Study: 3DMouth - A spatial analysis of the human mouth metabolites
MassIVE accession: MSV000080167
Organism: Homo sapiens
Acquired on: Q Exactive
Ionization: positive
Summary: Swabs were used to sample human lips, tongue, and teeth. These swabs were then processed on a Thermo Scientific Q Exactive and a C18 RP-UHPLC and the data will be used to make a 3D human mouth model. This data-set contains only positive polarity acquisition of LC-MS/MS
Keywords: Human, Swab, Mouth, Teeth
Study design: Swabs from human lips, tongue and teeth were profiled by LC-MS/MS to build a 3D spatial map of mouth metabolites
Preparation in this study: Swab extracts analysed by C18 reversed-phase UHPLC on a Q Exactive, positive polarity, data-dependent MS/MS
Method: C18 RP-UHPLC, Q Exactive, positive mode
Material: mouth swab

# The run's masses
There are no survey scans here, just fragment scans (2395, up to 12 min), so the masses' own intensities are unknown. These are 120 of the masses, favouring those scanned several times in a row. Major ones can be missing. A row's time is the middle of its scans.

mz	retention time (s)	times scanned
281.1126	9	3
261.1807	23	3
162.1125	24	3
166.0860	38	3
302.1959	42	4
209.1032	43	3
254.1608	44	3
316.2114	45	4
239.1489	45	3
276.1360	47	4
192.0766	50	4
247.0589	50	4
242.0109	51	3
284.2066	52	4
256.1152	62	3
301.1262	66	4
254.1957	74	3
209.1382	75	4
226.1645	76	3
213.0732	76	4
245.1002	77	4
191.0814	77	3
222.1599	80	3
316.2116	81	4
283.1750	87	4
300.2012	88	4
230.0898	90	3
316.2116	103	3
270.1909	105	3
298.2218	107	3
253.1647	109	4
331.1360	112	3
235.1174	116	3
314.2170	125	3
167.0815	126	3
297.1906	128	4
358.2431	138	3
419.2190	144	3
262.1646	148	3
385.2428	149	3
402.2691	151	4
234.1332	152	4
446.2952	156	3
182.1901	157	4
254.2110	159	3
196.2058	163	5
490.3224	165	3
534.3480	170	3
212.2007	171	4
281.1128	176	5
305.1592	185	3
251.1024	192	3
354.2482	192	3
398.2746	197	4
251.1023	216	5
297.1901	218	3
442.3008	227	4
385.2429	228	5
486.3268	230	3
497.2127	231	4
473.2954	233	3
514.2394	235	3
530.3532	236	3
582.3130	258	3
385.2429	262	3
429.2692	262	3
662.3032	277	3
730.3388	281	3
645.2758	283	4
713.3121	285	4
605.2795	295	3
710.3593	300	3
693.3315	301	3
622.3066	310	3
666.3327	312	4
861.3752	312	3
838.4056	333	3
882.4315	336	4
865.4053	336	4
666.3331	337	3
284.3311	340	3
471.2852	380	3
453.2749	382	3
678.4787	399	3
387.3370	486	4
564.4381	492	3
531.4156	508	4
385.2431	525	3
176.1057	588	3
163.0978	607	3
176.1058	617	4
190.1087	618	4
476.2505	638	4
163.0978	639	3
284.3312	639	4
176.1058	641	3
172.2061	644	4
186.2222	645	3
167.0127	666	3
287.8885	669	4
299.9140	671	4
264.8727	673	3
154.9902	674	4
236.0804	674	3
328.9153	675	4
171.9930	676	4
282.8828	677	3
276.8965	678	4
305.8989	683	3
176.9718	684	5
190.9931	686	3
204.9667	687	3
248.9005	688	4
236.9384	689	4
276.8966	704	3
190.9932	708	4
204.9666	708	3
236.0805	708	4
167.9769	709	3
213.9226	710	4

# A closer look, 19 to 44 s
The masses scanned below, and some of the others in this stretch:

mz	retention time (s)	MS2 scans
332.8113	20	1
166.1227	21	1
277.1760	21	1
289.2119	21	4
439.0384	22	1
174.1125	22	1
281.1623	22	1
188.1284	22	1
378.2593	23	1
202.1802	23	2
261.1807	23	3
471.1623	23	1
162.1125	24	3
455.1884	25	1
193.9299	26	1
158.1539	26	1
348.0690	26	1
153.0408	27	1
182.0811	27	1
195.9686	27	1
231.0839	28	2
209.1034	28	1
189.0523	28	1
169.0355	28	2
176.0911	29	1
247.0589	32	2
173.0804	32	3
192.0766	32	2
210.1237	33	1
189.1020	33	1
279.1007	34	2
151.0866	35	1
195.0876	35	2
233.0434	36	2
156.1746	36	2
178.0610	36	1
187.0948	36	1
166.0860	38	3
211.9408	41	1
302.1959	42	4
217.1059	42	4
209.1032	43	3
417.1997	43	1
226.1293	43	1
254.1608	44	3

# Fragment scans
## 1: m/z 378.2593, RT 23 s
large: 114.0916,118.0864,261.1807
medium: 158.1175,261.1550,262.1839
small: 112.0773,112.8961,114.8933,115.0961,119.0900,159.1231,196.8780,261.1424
Low-mass fragments fit 118.0864 C5H12NO2+. Ranked ion formulas (unconfirmed): C17H36N3O6+, score 0.09. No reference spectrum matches.

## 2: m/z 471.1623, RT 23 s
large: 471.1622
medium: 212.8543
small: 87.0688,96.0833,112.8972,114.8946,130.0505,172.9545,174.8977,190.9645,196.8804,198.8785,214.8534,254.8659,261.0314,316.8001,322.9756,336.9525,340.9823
Ion formula probably C20H32KO10+. This ion alone may not settle the call.

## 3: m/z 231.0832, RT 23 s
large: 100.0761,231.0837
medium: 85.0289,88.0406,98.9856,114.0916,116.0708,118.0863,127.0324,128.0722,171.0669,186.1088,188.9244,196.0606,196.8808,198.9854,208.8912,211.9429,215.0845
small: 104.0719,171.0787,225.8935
No formula scored well. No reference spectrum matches.

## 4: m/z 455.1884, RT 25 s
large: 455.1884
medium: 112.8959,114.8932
Ion formula C20H32NaO10+; adduct and structure open. This ion alone may not settle the call.

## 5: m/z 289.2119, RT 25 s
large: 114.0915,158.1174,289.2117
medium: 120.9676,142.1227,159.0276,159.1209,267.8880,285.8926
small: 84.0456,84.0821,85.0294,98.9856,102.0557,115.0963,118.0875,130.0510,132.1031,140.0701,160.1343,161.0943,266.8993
Ion formula probably C14H29N2O4+. (p = 0.56).
Peak assignments:
- 114.0915: C6H12NO+
- 142.1227: C8H16NO+
- 158.1174: C8H16NO2+
- 289.2117: C14H29N2O4+ (precursor)

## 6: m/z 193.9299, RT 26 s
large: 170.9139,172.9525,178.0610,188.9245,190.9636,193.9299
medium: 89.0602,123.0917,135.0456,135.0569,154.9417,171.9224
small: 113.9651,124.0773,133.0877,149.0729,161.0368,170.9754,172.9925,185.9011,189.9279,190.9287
Reads as iron adduct ion (FeC3H5NO3Cl+). (p = 0.96)

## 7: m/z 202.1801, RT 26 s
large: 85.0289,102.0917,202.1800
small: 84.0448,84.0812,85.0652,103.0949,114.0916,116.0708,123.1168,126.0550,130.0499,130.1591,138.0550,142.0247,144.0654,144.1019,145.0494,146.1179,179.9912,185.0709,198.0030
Tentatively 4-Hydroxy-1-(2-hydroxyethyl)-2,2,6,6-tetramethylpiperidine, CC1(C)CC(O)CC(C)(C)N1CCO (C11H23NO2, [M+H]+). (p = 0.67).
Structure candidates for C11H23NO2 [M+H]+, most likely first:
- 4-Hydroxy-1-(2-hydroxyethyl)-2,2,6,6-tetramethylpiperidine, CC1(C)CC(O)CC(C)(C)N1CCO, p=0.67
- not listed, p=0.33
Peak assignments:
- 85.0289: C4H5O2+
- 85.0652: C5H9O+
- 102.0917: C5H12NO+
- 114.0916: C6H12NO+ (loss of C5H12O)
- 116.0708: C5H10NO2+ (loss of C6H14)
- 123.1168: C9H15+
- 130.1591: C8H20N+ (loss of C3H4O2)
- 202.1800: C11H24NO2+ (precursor)

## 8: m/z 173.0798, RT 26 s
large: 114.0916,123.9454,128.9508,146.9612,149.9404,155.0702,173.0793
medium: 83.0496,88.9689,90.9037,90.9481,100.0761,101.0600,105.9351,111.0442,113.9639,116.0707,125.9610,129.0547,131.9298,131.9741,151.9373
Low-mass fragments fit 116.0707 C5H10NO2+. No formula scored well. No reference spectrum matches.

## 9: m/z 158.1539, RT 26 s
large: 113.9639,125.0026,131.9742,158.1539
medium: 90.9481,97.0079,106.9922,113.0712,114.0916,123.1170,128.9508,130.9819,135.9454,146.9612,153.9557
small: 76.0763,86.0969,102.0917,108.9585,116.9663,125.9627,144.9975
Ion formula probably C9H20NO+. This scan alone may not settle the call. Much of the strong signal is not assigned to this ion.

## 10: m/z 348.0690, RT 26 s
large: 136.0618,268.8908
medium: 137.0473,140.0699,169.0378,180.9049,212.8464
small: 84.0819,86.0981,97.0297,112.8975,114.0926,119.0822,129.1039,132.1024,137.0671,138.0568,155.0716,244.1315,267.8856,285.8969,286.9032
[M+H]+ of C10H14N5O7P; a weak lead is adenosine 5'-monophosphate, Nc1ncnc2c1ncn2C1OC(COP(=O)(O)O)C(O)C1O or something close to it. (p = 0.63).
Structure candidates for C10H14N5O7P [M+H]+, most likely first:
- adenosine 5'-monophosphate, Nc1ncnc2c1ncn2C1OC(COP(=O)(O)O)C(O)C1O, p=0.31
- 2'-Adenylic acid, Nc1ncnc2c1ncn2C1OC(CO)C(O)C1OP(=O)(O)O, p=0.09
- Alpha-adenosine monophosphate, Nc1ncnc2ncn(C3OC(COP(=O)(O)O)C(O)C3O)c12, p=0.04
- 3'-AMP, Nc1ncnc2c1ncn2C1OC(CO)C(OP(=O)(O)O)C1O, p=0.03
- not listed, p=0.53
Peak assignments:
- 169.0378: C3H10N2O4P+

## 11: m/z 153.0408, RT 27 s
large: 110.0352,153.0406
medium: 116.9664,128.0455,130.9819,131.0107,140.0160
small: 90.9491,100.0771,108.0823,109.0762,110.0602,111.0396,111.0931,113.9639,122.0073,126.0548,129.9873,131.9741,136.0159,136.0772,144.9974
C5H5N4O2+; most likely C5H4N4O2 as [M+H]+. No structure assigned.

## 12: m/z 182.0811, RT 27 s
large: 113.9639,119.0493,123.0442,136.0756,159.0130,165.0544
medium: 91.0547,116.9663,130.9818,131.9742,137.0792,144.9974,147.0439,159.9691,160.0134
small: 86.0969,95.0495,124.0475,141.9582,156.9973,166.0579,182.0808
[M+H]+ of C9H11NO3, probably Tyrosine, NC(Cc1ccc(O)cc1)C(=O)O. (p = 0.85). Class: Carboxylic acids and derivatives.
Structure candidates for C9H11NO3 [M+H]+, most likely first:
- Tyrosine, NC(Cc1ccc(O)cc1)C(=O)O, p=0.85
- not listed, p=0.15
Peak assignments:
- 91.0547: C7H7+ benzyl/tropylium
- 119.0493: C8H7O+ (loss of CH5NO2)
- 123.0442: C7H7O2+ (loss of C2H5NO)
- 136.0756: C8H10NO+ tyrosine immonium
- 147.0439: C9H7O2+ (loss of H2O + NH3)
- 165.0544: C9H9O3+ (loss of NH3)
- 182.0808: C9H12NO3+ (precursor)

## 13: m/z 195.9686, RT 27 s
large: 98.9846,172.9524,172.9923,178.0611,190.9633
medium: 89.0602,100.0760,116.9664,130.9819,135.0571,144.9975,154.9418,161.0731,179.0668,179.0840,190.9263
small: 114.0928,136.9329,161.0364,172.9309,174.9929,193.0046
Reads as inorganic or metal-containing ion. This scan alone may not settle the call. (p = 0.74)

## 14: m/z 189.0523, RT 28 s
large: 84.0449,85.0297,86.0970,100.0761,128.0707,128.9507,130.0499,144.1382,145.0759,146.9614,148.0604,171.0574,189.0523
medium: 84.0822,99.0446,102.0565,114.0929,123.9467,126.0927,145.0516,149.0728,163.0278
Low-mass fragments fit 130.0499 C5H8NO3+, 85.0297 C4H5O2+, 84.0449 C4H6NO+. No formula scored well. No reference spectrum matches.

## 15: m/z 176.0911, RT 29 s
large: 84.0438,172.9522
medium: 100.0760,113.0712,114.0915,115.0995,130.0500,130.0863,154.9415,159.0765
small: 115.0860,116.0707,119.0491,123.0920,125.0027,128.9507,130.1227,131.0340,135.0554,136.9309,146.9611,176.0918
Ion formula C7H14NO4+; adduct and structure open. Much of the strong signal is not assigned to this ion.

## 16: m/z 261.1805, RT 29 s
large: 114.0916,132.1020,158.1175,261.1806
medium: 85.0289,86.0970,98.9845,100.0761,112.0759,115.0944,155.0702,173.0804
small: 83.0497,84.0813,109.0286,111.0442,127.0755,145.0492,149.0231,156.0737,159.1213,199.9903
Ion formula probably C12H25N2O4+. (p = 0.82).
Peak assignments:
- 85.0289: C4H5O2+
- 86.0970: C5H12N+
- 100.0761: C5H10NO+
- 112.0759: C6H10NO+
- 114.0916: C6H12NO+
- 132.1020: C6H14NO2+
- 158.1175: C8H16NO2+
- 173.0804: C8H13O4+ (loss of C4H12N2)
- 261.1806: C12H25N2O4+ (precursor)

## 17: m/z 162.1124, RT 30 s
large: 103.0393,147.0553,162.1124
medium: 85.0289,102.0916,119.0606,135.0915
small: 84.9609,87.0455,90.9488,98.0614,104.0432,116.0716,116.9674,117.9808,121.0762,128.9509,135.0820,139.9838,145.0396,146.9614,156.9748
Ion formula C7H16NO3+; adduct and structure open.

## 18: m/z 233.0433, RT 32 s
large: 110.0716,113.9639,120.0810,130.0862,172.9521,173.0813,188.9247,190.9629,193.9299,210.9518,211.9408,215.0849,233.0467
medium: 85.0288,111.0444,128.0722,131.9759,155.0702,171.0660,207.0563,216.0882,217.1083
Reads as inorganic or metal-containing ion. This scan alone may not settle the call. (p = 0.78)

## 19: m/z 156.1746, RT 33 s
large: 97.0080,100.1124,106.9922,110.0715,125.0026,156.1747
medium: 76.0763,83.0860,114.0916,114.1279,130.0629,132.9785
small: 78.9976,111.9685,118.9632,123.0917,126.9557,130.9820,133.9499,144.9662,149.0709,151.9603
Ion formula C10H22N+; adduct and structure open. Much of the strong signal is not assigned to this ion.

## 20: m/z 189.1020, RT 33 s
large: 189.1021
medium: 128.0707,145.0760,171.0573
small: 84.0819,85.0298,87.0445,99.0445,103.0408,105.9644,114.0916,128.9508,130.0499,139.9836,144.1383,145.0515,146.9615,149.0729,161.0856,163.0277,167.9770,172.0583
C11H13N2O+; most likely C11H12N2O as [M+H]+. No structure assigned.

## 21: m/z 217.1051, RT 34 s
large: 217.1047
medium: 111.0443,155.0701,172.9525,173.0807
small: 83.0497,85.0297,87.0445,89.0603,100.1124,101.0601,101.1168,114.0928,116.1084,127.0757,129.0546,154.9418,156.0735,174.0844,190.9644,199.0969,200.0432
Ion formula probably C9H14N4NaO+. This scan alone may not settle the call.

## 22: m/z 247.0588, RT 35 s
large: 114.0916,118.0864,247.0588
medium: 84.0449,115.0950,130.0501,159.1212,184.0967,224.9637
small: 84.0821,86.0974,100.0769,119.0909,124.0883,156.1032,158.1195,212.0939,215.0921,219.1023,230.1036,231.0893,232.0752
Low-mass fragments fit 130.0501 C5H8NO3+, 118.0864 C5H12NO2+, 100.0769 C5H10NO+, 86.0974 C5H12N+, 84.0449 C4H6NO+. No formula scored well. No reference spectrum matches.

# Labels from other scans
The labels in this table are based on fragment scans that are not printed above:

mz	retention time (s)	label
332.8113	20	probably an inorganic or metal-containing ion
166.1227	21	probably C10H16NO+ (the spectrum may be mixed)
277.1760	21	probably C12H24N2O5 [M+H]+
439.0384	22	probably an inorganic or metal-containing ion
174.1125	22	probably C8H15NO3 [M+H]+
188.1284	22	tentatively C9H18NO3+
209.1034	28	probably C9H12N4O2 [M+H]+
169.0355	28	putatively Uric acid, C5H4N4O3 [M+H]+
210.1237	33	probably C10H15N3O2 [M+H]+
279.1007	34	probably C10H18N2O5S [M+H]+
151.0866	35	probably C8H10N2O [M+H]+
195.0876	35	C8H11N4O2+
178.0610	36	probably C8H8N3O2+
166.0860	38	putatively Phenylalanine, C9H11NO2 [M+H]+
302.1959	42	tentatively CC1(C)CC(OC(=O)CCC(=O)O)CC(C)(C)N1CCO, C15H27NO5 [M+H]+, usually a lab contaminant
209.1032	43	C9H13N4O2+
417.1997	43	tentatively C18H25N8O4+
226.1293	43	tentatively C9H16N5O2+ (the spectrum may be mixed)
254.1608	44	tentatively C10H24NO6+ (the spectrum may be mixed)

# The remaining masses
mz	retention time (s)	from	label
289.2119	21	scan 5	tentatively C14H29N2O4+
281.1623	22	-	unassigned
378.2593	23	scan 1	unassigned
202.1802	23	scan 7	tentatively 4-Hydroxy-1-(2-hydroxyethyl)-2,2,6,6-tetramethylpiperidine, C11H23NO2 [M+H]+, usually a lab contaminant
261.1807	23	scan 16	tentatively C12H25N2O4+
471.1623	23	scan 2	tentatively C20H32KO10+
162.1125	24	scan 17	probably C7H16NO3+
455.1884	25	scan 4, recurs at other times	probably C20H32NaO10+ (perhaps background, or a peak's tail)
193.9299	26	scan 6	probably an iron adduct ion
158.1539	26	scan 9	tentatively C9H20NO+ (the spectrum may be mixed)
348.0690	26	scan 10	tentatively adenosine 5'-monophosphate or an isomer, C10H14N5O7P [M+H]+
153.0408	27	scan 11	probably C5H4N4O2 [M+H]+
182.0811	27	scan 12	likely Tyrosine, C9H11NO3 [M+H]+
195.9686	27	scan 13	probably an inorganic or metal-containing ion
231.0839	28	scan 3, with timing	probably [M+Na]+ of the molecule that gives 209.1034 (C9H12N4O2)
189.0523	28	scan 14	unassigned
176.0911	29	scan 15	probably C7H14NO4+ (the spectrum may be mixed)
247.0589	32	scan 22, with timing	probably [M+K]+ of the molecule that gives 209.1034 (C9H12N4O2)
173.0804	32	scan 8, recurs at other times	unassigned (perhaps background, or a peak's tail)
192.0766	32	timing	probably [M+H-NH3]+ of the molecule that gives 209.1034 (C9H12N4O2)
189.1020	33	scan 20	probably C11H12N2O [M+H]+
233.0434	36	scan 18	probably an inorganic or metal-containing ion
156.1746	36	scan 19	probably C10H22N+ (the spectrum may be mixed)
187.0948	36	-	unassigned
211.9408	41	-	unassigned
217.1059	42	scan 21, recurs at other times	tentatively C9H14N4NaO+ (perhaps background, or a peak's tail)

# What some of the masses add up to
- At 28 s, 4 masses probably come from one molecule, C9H12N4O2: 209.1034 [M+H]+, 231.0839 [M+Na]+, 247.0589 [M+K]+ and 192.0766 [M+H-NH3]+.